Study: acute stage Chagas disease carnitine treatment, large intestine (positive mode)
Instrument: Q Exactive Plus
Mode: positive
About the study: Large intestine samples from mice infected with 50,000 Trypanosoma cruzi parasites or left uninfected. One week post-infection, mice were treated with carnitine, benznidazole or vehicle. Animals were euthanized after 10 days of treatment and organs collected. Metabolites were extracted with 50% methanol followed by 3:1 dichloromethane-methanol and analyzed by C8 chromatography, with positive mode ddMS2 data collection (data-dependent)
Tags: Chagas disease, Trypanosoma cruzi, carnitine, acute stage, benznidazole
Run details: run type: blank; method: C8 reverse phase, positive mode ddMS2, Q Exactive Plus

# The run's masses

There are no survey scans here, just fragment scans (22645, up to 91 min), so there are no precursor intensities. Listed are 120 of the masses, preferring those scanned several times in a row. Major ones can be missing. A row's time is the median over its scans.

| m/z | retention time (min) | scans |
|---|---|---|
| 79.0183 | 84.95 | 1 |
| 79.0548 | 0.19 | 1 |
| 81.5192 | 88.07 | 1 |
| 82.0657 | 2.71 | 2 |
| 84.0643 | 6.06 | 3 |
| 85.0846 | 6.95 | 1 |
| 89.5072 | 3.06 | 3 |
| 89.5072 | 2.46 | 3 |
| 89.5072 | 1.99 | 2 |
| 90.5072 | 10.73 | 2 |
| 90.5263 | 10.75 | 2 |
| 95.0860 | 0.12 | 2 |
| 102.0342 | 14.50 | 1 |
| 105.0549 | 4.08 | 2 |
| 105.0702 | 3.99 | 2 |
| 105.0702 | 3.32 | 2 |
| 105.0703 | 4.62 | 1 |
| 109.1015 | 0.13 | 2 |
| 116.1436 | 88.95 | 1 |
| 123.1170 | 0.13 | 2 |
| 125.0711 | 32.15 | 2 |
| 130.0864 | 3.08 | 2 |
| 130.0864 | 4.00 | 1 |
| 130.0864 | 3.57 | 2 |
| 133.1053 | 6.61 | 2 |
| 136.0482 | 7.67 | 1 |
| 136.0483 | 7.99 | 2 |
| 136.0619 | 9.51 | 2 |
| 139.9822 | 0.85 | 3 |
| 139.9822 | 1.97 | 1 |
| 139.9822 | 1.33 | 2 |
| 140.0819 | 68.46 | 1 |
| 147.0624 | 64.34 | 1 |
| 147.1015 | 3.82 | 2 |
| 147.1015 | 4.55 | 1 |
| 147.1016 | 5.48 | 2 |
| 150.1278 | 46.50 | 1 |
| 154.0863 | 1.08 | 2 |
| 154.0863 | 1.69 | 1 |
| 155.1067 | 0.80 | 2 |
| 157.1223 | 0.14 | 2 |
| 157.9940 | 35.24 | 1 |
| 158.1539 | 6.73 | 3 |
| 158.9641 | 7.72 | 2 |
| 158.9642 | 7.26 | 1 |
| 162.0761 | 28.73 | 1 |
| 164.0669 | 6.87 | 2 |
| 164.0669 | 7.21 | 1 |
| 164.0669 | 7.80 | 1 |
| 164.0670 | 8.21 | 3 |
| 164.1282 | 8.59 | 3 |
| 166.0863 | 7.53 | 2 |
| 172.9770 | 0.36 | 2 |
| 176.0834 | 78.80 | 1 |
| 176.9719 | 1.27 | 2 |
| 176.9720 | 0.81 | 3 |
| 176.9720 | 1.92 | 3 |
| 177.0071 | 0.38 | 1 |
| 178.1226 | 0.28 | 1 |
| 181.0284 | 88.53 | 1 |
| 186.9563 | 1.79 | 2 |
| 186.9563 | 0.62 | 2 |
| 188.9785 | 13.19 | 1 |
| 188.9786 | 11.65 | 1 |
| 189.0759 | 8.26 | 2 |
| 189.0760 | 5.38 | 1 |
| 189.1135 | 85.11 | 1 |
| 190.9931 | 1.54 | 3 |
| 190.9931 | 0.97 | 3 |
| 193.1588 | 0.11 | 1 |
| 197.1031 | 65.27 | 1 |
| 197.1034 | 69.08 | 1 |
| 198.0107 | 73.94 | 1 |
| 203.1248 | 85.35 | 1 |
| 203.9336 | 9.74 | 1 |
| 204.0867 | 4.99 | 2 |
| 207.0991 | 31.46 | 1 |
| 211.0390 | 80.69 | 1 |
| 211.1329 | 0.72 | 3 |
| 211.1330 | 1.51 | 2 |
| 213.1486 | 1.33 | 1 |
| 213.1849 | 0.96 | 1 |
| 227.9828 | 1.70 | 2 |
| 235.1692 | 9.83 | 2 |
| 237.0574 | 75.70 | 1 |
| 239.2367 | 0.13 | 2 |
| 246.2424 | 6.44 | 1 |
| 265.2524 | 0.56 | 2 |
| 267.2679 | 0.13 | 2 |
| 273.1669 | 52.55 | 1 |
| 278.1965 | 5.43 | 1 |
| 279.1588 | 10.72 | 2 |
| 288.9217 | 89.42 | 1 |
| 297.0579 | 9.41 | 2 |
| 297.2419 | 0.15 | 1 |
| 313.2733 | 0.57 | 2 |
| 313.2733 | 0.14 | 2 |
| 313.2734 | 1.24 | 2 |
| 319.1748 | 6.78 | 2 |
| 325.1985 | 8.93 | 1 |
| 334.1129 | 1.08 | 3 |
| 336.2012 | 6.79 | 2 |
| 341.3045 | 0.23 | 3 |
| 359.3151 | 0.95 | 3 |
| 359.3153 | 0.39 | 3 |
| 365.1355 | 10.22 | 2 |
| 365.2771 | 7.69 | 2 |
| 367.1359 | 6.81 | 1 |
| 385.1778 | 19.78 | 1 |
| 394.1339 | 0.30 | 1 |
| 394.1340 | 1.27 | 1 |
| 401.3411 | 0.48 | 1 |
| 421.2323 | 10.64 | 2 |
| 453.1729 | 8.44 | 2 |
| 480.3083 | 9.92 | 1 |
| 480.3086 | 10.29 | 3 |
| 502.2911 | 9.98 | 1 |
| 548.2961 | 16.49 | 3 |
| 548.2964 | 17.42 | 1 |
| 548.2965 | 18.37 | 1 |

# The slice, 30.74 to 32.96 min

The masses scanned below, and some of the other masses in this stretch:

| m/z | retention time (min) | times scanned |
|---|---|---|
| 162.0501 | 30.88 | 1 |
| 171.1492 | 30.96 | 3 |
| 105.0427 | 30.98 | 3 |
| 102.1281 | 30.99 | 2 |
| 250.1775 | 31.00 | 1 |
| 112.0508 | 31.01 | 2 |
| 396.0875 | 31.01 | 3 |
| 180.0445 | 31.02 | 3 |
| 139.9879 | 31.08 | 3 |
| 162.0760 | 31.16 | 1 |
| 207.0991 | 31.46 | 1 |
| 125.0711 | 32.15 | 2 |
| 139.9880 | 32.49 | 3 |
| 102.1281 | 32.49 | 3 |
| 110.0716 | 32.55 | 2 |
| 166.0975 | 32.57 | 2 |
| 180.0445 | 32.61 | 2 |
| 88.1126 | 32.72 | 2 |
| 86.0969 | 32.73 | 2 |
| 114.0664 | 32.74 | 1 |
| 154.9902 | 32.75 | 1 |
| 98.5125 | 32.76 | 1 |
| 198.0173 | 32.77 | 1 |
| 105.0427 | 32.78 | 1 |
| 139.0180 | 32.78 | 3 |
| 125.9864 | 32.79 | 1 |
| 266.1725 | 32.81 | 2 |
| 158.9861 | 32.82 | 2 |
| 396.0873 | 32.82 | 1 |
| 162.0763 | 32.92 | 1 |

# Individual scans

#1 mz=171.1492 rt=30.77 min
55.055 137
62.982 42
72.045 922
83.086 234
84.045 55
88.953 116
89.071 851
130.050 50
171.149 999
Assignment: Tentatively 3-Cyclohexyl-1,1-dimethylurea, CN(C)C(=O)NC1CCCCC1 (C9H18N2O, [M+H]+). Estimated probability 0.56.
Ranked candidates for C9H18N2O [M+H]+: 3-Cyclohexyl-1,1-dimethylurea, CN(C)C(=O)NC1CCCCC1 (0.56); not listed (0.44)
Fragment ions: 55.055 = C4H7+; 72.045 = C3H6NO+ loss of C6H13N; 83.086 = C6H11+ loss of C3H8N2O; 84.045 = C4H6NO+ loss of C5H13N; 89.071 = C3H9N2O+ loss of C6H10; 171.149 = C9H19N2O+ (precursor)

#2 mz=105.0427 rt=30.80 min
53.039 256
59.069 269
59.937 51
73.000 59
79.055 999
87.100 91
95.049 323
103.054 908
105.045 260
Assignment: Not annotated.

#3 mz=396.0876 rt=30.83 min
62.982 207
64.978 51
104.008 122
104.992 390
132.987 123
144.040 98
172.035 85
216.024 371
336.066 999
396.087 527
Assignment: Mass differences fit C2H4O2 to 336.066, C6H12O6 to 216.024. Formula candidates: C14H23NO8PS+ 0.08.

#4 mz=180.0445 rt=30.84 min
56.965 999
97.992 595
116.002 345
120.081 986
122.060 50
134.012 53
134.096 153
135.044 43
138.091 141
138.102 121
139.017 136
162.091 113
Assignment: Likely calcium adduct ion: CaC6H10N3O+. Estimated probability 0.77.

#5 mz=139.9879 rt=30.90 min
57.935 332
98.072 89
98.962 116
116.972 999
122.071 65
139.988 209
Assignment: Not annotated.

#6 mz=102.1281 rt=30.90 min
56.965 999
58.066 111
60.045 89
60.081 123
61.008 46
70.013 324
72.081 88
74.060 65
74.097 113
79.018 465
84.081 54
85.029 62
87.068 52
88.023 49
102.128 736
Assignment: Mass differences fit C2H4 to 74.097, C3H6 to 60.081. Fragments with one fitting formula: 74.097 C4H12N+, 72.081 C4H10N+.

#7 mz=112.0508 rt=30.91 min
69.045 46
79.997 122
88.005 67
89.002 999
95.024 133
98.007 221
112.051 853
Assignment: Best ion formula, uncertain: C4H6N3O+. Much of the strong signal is not assigned to this ion.

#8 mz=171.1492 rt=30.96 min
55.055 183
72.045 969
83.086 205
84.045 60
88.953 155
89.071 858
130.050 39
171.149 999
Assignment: Tentatively 3-Cyclohexyl-1,1-dimethylurea, CN(C)C(=O)NC1CCCCC1 (C9H18N2O, [M+H]+). Estimated probability 0.56.
Ranked candidates for C9H18N2O [M+H]+: 3-Cyclohexyl-1,1-dimethylurea, CN(C)C(=O)NC1CCCCC1 (0.56); not listed (0.44)
Fragment ions: 55.055 = C4H7+; 72.045 = C3H6NO+ loss of C6H13N; 83.086 = C6H11+ loss of C3H8N2O; 84.045 = C4H6NO+ loss of C5H13N; 89.071 = C3H9N2O+ loss of C6H10; 171.149 = C9H19N2O+ (precursor)

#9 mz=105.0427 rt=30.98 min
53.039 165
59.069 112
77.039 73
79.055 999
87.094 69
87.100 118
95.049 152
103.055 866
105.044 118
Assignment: Unassigned.

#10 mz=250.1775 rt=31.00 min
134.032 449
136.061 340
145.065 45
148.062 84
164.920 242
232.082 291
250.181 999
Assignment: Fragments with one fitting formula: 148.062 C6H6N5+, 136.061 C5H6N5+.

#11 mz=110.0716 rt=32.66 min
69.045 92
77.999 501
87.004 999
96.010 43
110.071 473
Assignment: Ion C5H8N3+, likely [M+H]+ of C5H7N3; structure open. Much of the strong signal is not assigned to this ion.

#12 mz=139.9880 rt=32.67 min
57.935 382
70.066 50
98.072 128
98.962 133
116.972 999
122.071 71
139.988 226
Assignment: Unassigned.

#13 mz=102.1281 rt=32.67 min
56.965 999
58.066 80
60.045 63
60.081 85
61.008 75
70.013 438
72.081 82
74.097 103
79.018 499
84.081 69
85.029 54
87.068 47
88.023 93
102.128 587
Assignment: Mass differences fit C2H4 to 74.097. Fragments with one fitting formula: 74.097 C4H12N+.

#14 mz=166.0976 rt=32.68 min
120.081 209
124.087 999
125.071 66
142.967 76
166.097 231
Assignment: Ion C8H12N3O+, likely [M+H]+ of C8H11N3O; structure open. Estimated probability 0.87. Likely class: Organonitrogen compounds.
Fragment ions: 124.087 = C6H10N3+ loss of C2H2O; 125.071 = C6H9N2O+ loss of C2H3N; 166.097 = C8H12N3O+ (precursor)

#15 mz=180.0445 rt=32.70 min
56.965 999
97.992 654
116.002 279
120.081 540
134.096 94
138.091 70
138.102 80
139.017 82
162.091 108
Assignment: Likely calcium adduct ion: CaC6H10N3O+. Estimated probability 0.77.

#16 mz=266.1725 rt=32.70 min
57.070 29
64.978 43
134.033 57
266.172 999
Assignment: Ion formula C13H25NNaO3+; adduct and structure open. Another ion of the same compound would help confirm this.

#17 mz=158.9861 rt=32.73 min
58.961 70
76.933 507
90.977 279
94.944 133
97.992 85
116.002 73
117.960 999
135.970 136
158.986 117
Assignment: Reads as inorganic or metal-containing ion. Estimated probability 0.80.

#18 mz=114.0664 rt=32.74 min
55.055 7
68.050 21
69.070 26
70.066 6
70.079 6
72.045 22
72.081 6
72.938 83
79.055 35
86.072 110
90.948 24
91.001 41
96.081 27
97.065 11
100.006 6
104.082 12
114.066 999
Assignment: Ion formula C4H8N3O+; adduct and structure open. This scan alone may not settle the call.

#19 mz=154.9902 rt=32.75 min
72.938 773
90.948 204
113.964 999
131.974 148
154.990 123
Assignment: Reads as inorganic or metal-containing ion. Estimated probability 0.80.

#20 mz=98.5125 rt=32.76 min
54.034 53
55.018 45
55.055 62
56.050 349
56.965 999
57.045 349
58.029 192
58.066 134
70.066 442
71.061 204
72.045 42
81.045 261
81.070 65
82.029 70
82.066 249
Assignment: Not annotated.

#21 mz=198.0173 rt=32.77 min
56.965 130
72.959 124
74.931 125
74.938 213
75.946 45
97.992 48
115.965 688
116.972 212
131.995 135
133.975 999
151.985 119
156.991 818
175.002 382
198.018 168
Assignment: Reads as inorganic or metal-containing ion. Estimated probability 0.80.

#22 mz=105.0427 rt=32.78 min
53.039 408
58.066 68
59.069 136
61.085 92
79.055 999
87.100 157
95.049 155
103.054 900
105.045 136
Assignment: Not annotated.

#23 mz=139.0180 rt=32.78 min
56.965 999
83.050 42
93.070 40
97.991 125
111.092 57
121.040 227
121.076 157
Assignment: No confident match or formula.

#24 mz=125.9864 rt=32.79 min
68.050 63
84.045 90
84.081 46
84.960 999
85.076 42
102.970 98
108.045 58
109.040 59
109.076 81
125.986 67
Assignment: No confident match or formula.

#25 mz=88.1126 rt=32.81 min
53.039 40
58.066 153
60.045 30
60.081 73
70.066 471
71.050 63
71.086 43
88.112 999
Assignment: Ion C5H14N+, likely [M+H]+ of C5H13N; structure open.

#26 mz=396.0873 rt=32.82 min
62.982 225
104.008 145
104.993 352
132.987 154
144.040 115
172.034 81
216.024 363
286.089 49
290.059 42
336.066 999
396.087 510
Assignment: Mass differences fit C2H4O2 to 336.066, C6H12O6 to 216.024.

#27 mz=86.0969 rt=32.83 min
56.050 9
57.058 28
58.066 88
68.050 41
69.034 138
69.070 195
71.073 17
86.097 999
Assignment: Mass differences fit NH3 to 69.070, C2H4 to 58.066.

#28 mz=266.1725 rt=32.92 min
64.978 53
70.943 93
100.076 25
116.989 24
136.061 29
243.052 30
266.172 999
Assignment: Ion formula C13H25NNaO3+; adduct and structure open. Another ion of the same compound would help confirm this.

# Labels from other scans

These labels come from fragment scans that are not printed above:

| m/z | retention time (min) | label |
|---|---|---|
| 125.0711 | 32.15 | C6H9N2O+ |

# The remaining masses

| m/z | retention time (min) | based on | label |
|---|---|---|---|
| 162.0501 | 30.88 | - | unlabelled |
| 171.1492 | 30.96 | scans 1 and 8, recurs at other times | tentatively 3-Cyclohexyl-1,1-dimethylurea, C9H18N2O [M+H]+ (perhaps background, or a peak's tail) |
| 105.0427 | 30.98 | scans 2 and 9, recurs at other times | unlabelled (perhaps background, or a peak's tail) |
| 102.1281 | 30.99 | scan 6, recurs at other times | unlabelled (perhaps background, or a peak's tail) |
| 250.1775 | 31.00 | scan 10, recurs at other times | unlabelled (perhaps background, or a peak's tail) |
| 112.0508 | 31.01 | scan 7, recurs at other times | tentatively C4H6N3O+ (the spectrum may be mixed) (perhaps background, or a peak's tail) |
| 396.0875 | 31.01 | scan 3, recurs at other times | unlabelled (perhaps background, or a peak's tail) |
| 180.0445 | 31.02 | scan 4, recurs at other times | probably a calcium adduct ion (perhaps background, or a peak's tail) |
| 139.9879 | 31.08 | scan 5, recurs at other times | unlabelled (perhaps background, or a peak's tail) |
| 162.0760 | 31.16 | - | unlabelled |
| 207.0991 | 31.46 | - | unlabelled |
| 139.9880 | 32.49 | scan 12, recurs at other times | unlabelled (perhaps background, or a peak's tail) |
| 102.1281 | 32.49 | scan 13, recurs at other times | unlabelled (perhaps background, or a peak's tail) |
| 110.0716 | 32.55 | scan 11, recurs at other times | probably C5H7N3 [M+H]+ (the spectrum may be mixed) (perhaps background, or a peak's tail) |
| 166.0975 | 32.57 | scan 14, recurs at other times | probably C8H11N3O [M+H]+ (perhaps background, or a peak's tail) |
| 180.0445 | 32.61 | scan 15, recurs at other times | probably a calcium adduct ion (perhaps background, or a peak's tail) |
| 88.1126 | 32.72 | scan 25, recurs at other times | probably C5H13N [M+H]+ (perhaps background, or a peak's tail) |
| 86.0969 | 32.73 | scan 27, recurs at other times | unlabelled (perhaps background, or a peak's tail) |
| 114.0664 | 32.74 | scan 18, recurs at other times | probably C4H8N3O+ (perhaps background, or a peak's tail) |
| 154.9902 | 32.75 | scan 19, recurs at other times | probably an inorganic or metal-containing ion (perhaps background, or a peak's tail) |
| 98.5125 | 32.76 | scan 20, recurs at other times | unlabelled (perhaps background, or a peak's tail) |
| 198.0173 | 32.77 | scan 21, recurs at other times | probably an inorganic or metal-containing ion (perhaps background, or a peak's tail) |
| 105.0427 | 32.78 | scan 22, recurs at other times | unlabelled (perhaps background, or a peak's tail) |
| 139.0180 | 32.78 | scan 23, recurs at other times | unlabelled (perhaps background, or a peak's tail) |
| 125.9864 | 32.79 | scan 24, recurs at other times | unlabelled (perhaps background, or a peak's tail) |
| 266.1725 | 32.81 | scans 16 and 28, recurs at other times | probably C13H25NNaO3+ (perhaps background, or a peak's tail) |
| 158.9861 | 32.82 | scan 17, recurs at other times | probably an inorganic or metal-containing ion (perhaps background, or a peak's tail) |
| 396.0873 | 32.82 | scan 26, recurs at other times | unlabelled (perhaps background, or a peak's tail) |
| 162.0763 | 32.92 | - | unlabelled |